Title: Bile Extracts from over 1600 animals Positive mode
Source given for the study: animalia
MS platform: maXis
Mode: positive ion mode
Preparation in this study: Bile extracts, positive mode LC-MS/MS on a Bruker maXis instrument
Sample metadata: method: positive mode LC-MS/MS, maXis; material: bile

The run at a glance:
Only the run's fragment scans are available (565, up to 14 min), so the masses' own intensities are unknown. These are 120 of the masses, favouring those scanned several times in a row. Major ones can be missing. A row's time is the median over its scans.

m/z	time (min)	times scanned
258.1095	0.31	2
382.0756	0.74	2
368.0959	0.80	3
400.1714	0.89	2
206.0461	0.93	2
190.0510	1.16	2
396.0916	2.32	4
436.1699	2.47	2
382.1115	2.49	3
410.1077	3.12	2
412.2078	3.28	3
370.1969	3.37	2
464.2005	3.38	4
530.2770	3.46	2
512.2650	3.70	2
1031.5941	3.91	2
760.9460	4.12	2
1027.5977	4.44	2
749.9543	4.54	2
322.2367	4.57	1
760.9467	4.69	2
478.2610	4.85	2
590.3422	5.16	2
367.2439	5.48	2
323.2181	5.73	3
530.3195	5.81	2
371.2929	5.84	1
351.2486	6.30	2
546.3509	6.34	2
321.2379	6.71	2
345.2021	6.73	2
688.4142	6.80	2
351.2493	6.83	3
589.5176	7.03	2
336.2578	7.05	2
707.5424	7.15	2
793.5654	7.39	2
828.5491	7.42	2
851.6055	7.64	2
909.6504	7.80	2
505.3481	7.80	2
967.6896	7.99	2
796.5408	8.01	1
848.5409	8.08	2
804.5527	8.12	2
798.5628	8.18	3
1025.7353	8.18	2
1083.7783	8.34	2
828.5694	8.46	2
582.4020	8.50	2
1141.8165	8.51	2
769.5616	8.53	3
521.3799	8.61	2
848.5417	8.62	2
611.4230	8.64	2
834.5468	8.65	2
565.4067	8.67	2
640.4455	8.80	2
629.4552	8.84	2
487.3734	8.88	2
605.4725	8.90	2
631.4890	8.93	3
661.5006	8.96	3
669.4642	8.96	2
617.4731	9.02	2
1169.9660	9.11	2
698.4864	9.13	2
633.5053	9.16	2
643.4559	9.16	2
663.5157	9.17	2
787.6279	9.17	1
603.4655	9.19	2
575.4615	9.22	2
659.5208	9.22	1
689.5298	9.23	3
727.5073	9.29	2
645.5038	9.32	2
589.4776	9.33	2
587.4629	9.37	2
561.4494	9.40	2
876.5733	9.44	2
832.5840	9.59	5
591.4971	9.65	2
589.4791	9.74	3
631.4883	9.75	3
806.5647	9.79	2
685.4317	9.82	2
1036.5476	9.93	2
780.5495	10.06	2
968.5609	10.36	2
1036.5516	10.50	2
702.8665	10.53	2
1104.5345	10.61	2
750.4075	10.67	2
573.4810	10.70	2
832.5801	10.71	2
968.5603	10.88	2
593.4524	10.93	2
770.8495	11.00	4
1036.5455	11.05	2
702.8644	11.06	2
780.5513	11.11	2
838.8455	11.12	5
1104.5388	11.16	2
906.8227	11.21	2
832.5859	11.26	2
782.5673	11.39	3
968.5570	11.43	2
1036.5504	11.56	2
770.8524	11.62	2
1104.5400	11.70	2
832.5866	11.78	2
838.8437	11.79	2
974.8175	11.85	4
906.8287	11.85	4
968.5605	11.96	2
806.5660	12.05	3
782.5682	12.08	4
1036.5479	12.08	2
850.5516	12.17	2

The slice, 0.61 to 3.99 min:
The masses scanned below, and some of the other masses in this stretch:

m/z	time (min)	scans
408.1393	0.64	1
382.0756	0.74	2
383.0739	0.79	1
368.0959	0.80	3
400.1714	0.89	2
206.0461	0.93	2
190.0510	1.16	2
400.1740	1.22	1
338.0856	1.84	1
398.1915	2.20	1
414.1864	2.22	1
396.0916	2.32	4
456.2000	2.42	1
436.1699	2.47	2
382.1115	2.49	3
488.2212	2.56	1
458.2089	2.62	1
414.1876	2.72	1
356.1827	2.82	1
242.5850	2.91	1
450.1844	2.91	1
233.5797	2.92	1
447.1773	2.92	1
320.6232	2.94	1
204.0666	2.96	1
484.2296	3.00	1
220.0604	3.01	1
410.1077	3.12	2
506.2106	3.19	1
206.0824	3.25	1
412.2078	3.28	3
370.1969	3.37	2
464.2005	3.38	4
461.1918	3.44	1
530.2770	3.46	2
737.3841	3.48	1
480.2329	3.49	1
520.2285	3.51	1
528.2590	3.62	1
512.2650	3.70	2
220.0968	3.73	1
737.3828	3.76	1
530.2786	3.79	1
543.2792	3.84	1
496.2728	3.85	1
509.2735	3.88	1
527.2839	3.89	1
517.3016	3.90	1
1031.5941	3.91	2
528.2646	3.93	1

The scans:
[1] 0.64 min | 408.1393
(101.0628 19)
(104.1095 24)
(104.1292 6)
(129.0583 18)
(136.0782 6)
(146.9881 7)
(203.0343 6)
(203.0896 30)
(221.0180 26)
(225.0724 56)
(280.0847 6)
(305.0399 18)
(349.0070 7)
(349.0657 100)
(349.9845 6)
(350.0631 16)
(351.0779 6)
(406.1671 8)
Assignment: Tentatively the lipid LPC 6:1;O2 (C14H28NO9P, [M+Na]+). This ion alone may not settle the call.
Peak assignments: 203.0896 C7H16NaO5+ | 225.0724 C9H14NaO5+ (loss of C5H14NO4P) | 305.0399 C9H15NaO8P+ (loss of C5H13NO) | 349.0657 C11H19NaO9P+ (loss of C3H9N) | 350.0631 C10H18NNaO9P+ (loss of C4H10)

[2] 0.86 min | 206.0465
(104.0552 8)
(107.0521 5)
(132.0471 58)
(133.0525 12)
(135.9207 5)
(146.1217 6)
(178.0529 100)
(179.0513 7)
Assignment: Ion formula probably C10H8NO4+. This scan alone may not settle the call.

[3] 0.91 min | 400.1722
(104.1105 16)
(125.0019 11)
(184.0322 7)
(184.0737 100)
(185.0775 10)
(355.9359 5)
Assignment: Ion formula probably C15H31NO9P+. Likely class: Glycerophospholipids.
Peak assignments: 125.0019 C2H6O4P+ | 184.0737 C5H15NO4P+

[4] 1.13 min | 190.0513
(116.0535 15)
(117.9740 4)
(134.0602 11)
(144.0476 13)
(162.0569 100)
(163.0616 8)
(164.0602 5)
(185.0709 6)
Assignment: [M+H]+ of C10H7NO3; best candidate, uncertain: Kynurenic acid, O=C(O)c1cc(=O)c2ccccc2[nH]1. This scan alone may not settle the call.
Peak assignments: 134.0602 C8H8NO+ (loss of C2O2) | 162.0569 C9H8NO2+ (loss of CO)
Possible structures for C10H7NO3 [M+H]+ (probability): 60% Kynurenic acid, O=C(O)c1cc(=O)c2ccccc2[nH]1 | 4% 8-hydroxy-2-quinolinecarboxylic acid, O=C(O)c1ccc2cccc(O)c2n1 | 36% none of these

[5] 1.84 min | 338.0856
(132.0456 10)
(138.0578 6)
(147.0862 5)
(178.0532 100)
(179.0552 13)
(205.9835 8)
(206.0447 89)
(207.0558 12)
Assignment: Likely formula C15H15NO8 ([M+H]+, ion C15H16NO8+).

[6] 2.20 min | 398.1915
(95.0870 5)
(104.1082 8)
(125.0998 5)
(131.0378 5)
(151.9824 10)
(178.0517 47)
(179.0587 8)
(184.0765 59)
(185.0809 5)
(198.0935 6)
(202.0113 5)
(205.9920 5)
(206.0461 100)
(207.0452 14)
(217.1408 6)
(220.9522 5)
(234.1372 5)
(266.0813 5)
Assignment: By mass alone: 104.1082 C5H14NO+. Tentative formulas, best first: C18H28N3O7+, score 0.12. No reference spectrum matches.

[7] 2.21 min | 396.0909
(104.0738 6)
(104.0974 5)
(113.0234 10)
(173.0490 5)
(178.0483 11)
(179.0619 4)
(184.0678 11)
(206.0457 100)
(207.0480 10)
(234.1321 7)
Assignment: Tentative formulas, best first: C18H17ClF2N3O3+, score 0.40. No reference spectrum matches.

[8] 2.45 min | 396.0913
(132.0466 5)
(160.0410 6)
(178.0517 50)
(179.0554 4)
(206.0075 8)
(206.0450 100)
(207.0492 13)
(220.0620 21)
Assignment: Losses from the precursor: C6H8O6 to 220.0620. Formula: undetermined. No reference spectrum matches.

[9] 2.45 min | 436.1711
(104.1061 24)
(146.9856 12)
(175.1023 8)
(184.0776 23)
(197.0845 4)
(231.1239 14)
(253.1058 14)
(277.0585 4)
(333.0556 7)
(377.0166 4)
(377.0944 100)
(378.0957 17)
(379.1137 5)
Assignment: Tentatively the lipid LPC 8:1;O2 (C16H32NO9P, [M+Na]+). This ion alone may not settle the call.
Peak assignments: 104.1061 C5H14NO+ | 146.9856 C4H4O4P+ | 184.0776 C12H10NO+ | 377.0944 C13H23NaO9P+ (loss of C3H9N) | 379.1137 C13H25NaO9P+ (loss of C3H7N)

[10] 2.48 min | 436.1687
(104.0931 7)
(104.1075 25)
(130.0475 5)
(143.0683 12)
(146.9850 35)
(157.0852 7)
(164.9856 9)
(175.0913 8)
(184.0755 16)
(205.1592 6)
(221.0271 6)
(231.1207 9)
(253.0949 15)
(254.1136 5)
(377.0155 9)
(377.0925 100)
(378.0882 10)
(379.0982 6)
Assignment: Ion formula probably C16H32NNaO9P+. This ion alone may not settle the call.

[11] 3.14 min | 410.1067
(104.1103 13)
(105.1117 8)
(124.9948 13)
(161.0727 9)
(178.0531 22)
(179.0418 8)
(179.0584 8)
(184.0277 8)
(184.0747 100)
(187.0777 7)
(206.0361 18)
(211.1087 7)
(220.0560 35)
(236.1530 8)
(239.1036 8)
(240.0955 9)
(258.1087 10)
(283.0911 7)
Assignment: Formula: undetermined. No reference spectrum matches.

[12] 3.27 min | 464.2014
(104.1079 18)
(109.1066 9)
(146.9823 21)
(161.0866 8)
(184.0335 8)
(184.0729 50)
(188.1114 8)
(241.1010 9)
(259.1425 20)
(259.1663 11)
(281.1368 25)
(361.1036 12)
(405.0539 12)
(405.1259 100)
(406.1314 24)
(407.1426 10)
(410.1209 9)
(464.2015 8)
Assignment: Ion formula probably C18H36NNaO9P+. Likely class: Glycerophospholipids.
Peak assignments: 104.1079 C5H14NO+ | 146.9823 C2H5NaO4P+ | 361.1036 C13H23NaO8P+ (loss of C5H13NO) | 405.1259 C15H27NaO9P+ (loss of C3H9N) | 407.1426 C15H29NaO9P+ (loss of C3H7N) | 464.2015 precursor

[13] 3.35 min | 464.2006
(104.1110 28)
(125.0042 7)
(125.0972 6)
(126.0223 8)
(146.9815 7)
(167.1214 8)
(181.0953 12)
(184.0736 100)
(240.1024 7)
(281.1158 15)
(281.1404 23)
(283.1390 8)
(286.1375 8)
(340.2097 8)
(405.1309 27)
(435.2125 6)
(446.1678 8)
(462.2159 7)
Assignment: The ion is C18H36NNaO9P+. Likely class: Glycerophospholipids. This scan alone may not settle the call.
Peak assignments: 125.0972 C8H13O+ | 146.9815 C2H5NaO4P+ | 281.1404 C15H21O5+ | 340.2097 C16H31NNaO5+ (loss of C2H5O4P) | 405.1309 C15H27NaO9P+ (loss of C3H9N)

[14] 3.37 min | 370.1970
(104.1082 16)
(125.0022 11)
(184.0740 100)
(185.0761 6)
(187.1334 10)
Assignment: Probably LPC 7:0, C15H32NO7P, as [M+H]+.
Peak assignments: 104.1082 C5H14NO+ | 184.0740 C5H15NO4P+ (loss of C10H18O3) | 187.1334 C10H19O3+ (loss of C5H14NO4P)

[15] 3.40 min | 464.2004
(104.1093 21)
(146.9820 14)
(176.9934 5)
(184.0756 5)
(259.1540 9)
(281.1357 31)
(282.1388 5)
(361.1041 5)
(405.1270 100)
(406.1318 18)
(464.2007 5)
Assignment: Tentatively the lipid LPC 10:1;O2 (C18H36NO9P, [M+Na]+).
Peak assignments: 146.9820 C2H5NaO4P+ | 176.9934 C3H7NaO5P+ | 281.1357 C13H22NaO5+ (loss of C5H14NO4P) | 361.1041 C13H23NaO8P+ (loss of C5H13NO) | 405.1270 C15H27NaO9P+ (loss of C3H9N) | 464.2007 precursor

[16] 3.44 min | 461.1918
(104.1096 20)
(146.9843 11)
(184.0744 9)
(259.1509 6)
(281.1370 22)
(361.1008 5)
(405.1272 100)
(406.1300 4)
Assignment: Formula: undetermined. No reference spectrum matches.

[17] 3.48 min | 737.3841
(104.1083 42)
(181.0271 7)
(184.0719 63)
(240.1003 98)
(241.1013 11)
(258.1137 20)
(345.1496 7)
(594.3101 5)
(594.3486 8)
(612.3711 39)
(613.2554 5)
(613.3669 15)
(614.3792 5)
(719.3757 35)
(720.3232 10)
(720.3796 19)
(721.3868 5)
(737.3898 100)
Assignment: Losses from the precursor: H2O to 719.3757. By mass alone: 104.1083 C5H14NO+. Tentative formulas, best first: C37H57N2O13+, score 0.15. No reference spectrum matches.

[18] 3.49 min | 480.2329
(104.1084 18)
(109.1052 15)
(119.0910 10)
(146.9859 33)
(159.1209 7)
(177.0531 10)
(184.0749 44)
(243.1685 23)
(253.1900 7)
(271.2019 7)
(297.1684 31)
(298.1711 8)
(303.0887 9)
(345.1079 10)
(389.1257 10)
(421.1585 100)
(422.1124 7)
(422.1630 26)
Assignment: Losses from the precursor: C3H9N to 421.1585. By mass alone: 104.1084 C5H14NO+. Formula: undetermined. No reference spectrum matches.

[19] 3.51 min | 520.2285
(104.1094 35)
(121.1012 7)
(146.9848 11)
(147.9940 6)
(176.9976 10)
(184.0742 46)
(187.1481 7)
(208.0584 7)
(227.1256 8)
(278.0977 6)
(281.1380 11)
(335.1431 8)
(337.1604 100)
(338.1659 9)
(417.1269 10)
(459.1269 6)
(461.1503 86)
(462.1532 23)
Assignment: Formula: undetermined. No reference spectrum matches.

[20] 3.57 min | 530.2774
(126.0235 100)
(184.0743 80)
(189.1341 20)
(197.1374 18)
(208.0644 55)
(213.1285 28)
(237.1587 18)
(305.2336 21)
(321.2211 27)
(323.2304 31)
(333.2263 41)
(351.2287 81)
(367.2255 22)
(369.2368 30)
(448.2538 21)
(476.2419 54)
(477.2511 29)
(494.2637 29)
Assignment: Losses from the precursor: 2 H2O to 494.2637. Tentative formulas, best first: C26H44NO8S+, score 0.22. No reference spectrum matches.

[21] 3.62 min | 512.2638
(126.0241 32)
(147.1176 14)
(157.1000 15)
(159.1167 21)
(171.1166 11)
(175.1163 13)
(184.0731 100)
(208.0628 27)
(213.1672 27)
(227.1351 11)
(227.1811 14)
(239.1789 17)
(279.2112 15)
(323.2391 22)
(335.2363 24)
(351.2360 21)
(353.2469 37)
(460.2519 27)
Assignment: Tentative formulas, best first: C26H42NO7S+, score 0.13. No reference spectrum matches.

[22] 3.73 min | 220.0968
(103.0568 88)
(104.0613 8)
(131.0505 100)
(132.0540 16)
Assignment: The ion is C12H14NO3+. Some main peaks are unassigned, so the spectrum may be mixed.

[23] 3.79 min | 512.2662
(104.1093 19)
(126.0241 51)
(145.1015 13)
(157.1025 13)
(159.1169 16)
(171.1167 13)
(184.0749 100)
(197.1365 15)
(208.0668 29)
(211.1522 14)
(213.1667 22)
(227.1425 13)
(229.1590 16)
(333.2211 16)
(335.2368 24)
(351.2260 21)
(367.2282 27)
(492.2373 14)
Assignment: Tentative formulas, best first: C26H42NO7S+, score 0.50. The first would be C26H41NO7S as [M+H]+. Under C26H42NO7S+: assigned ions: 335.2368 C24H31O+, 333.2211 C24H29O+, 229.1590 C16H21O+, 227.1425 C16H19O+, 211.1522 C13H23S+, 208.0668 C7H14NO4S+, 197.1365 C12H21S+, 184.0749 C12H10NO+, 171.1167 C13H15+, 159.1169 C12H15+, 157.1025 C12H13+, 145.1015 C11H13+, 126.0241 C2H8NO3S+. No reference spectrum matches.

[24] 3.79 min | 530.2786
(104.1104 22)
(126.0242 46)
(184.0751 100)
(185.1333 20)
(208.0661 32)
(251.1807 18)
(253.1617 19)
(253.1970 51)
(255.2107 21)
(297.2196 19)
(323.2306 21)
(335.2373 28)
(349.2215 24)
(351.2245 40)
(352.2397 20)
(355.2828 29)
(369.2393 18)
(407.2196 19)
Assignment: Tentative formulas, best first: C26H44NO8S+, score 0.13. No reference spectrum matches.

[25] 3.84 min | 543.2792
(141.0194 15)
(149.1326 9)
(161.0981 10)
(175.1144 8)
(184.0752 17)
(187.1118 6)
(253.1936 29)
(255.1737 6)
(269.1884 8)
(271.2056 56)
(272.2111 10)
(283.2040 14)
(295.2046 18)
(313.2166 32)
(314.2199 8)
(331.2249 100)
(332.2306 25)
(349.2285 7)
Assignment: Likely formula C27H42O11 ([M+H]+, ion C27H43O11+). Likely class: Steroids and steroid derivatives.
Peak assignments: 141.0194 C6H5O4+ | 149.1326 C11H17+ | 161.0981 C11H13O+ | 175.1144 C12H15O+ | 187.1118 C13H15O+ | 253.1936 C19H25+ | 255.1737 C18H23O+ | 269.1884 C19H25O+ | 271.2056 C19H27O+ | 283.2040 C20H27O+ | 295.2046 C21H27O+ | 313.2166 C21H29O2+ | 331.2249 C21H31O3+
Possible structures for C27H42O11 [M+H]+ (probability): 23% CC12CCC(OC3OC(C(=O)O)C(O)C(O)C3O)CC1CCC1C2C(=O)CC2(C)C1CCC2(O)C(O)CO | 13% Cortolone-3-glucuronide, CC12CC(OC3OC(C(=O)O)C(O)C(O)C3O)CCC1CCC1C2C(=O)CC2(C)C1CCC2(O)C(O)CO | 5% CC12CCC(O)CC1CCC1C2C(O)CC2(C)C1CCC2(O)C(=O)COC1OC(C(=O)O)C(O)C(O)C1O | 59% none of these

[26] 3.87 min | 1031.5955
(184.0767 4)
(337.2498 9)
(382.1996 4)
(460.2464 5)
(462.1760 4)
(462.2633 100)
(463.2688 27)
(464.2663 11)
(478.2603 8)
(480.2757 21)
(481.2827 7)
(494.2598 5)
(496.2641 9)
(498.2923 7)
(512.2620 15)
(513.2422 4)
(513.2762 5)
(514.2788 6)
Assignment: Ion formula probably C52H91N2O14S2+. This scan alone may not settle the call.
Peak assignments: 184.0767 C12H10NO+ | 462.2633 C29H36NO4+

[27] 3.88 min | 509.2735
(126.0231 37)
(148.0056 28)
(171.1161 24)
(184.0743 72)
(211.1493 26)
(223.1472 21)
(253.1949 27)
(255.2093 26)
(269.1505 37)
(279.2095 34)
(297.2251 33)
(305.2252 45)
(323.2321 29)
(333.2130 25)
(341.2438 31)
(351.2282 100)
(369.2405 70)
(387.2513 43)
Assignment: Formula: undetermined. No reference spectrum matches.

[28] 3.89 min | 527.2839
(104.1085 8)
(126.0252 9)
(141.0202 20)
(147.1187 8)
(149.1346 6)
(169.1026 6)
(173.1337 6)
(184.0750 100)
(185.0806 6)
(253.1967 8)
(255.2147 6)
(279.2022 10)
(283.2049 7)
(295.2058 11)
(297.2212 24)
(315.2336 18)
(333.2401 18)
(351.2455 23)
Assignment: By mass alone: 149.1346 C11H17+, 104.1085 C5H14NO+. Formula: undetermined. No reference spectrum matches.

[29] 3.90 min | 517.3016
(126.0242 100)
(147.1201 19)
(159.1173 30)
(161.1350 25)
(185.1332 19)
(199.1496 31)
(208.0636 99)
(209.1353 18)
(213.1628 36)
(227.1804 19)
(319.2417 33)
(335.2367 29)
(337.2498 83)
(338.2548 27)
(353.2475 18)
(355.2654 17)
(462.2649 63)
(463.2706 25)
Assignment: [M+H]+ of C26H45NO7S; a weak lead is Taurocholic acid, CC(CCC(=O)NCCS(=O)(=O)O)C1CCC2C3C(O)CC4CC(O)CCC4(C)C3CC(O)C12C or something close to it. What was isolated is the M+1 isotope of that ion.

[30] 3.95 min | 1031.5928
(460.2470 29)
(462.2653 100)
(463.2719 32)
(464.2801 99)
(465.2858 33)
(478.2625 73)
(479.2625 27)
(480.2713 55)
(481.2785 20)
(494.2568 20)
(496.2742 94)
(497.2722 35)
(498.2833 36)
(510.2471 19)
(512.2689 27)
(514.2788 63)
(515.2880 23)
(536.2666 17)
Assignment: Ion formula probably C52H91N2O14S2+.

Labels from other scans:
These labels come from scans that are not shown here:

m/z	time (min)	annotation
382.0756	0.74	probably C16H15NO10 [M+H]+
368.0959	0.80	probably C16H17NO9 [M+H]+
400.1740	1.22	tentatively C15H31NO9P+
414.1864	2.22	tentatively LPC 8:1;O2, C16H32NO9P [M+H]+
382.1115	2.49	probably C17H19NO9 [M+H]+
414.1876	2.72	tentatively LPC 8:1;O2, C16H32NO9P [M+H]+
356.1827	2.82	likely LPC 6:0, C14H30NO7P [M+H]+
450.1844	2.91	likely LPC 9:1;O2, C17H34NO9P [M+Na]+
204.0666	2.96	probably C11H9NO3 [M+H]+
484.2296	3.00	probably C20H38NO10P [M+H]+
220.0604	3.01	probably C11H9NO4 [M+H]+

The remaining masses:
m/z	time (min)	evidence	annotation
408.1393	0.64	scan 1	tentatively LPC 6:1;O2, C14H28NO9P [M+Na]+
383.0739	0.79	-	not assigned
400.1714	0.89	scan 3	tentatively C15H31NO9P+
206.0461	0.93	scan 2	tentatively C10H8NO4+
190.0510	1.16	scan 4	tentatively Kynurenic acid, C10H7NO3 [M+H]+
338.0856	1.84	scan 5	probably C15H15NO8 [M+H]+
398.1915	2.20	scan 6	not assigned
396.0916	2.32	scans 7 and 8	not assigned
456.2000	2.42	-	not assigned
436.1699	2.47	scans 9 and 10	tentatively LPC 8:1;O2, C16H32NO9P [M+Na]+
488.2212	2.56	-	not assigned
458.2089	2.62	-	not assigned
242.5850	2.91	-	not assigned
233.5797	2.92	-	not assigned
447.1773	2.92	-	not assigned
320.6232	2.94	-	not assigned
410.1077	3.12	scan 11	not assigned
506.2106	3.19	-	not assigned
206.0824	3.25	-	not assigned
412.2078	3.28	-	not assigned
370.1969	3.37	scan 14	likely LPC 7:0, C15H32NO7P [M+H]+, often an added standard
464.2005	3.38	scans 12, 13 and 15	tentatively LPC 10:1;O2, C18H36NO9P [M+Na]+
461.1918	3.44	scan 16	not assigned
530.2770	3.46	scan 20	not assigned
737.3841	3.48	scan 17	not assigned
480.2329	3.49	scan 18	not assigned
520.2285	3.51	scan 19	not assigned
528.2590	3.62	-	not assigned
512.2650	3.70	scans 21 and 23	not assigned
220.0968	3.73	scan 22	probably C12H14NO3+ (the spectrum may be mixed)
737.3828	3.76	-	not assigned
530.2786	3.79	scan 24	not assigned
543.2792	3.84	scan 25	probably C27H42O11 [M+H]+
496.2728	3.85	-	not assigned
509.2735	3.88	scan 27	not assigned
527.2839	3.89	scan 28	not assigned
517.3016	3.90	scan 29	perhaps an isotope peak of C26H46NO7S+
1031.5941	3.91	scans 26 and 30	tentatively C52H91N2O14S2+
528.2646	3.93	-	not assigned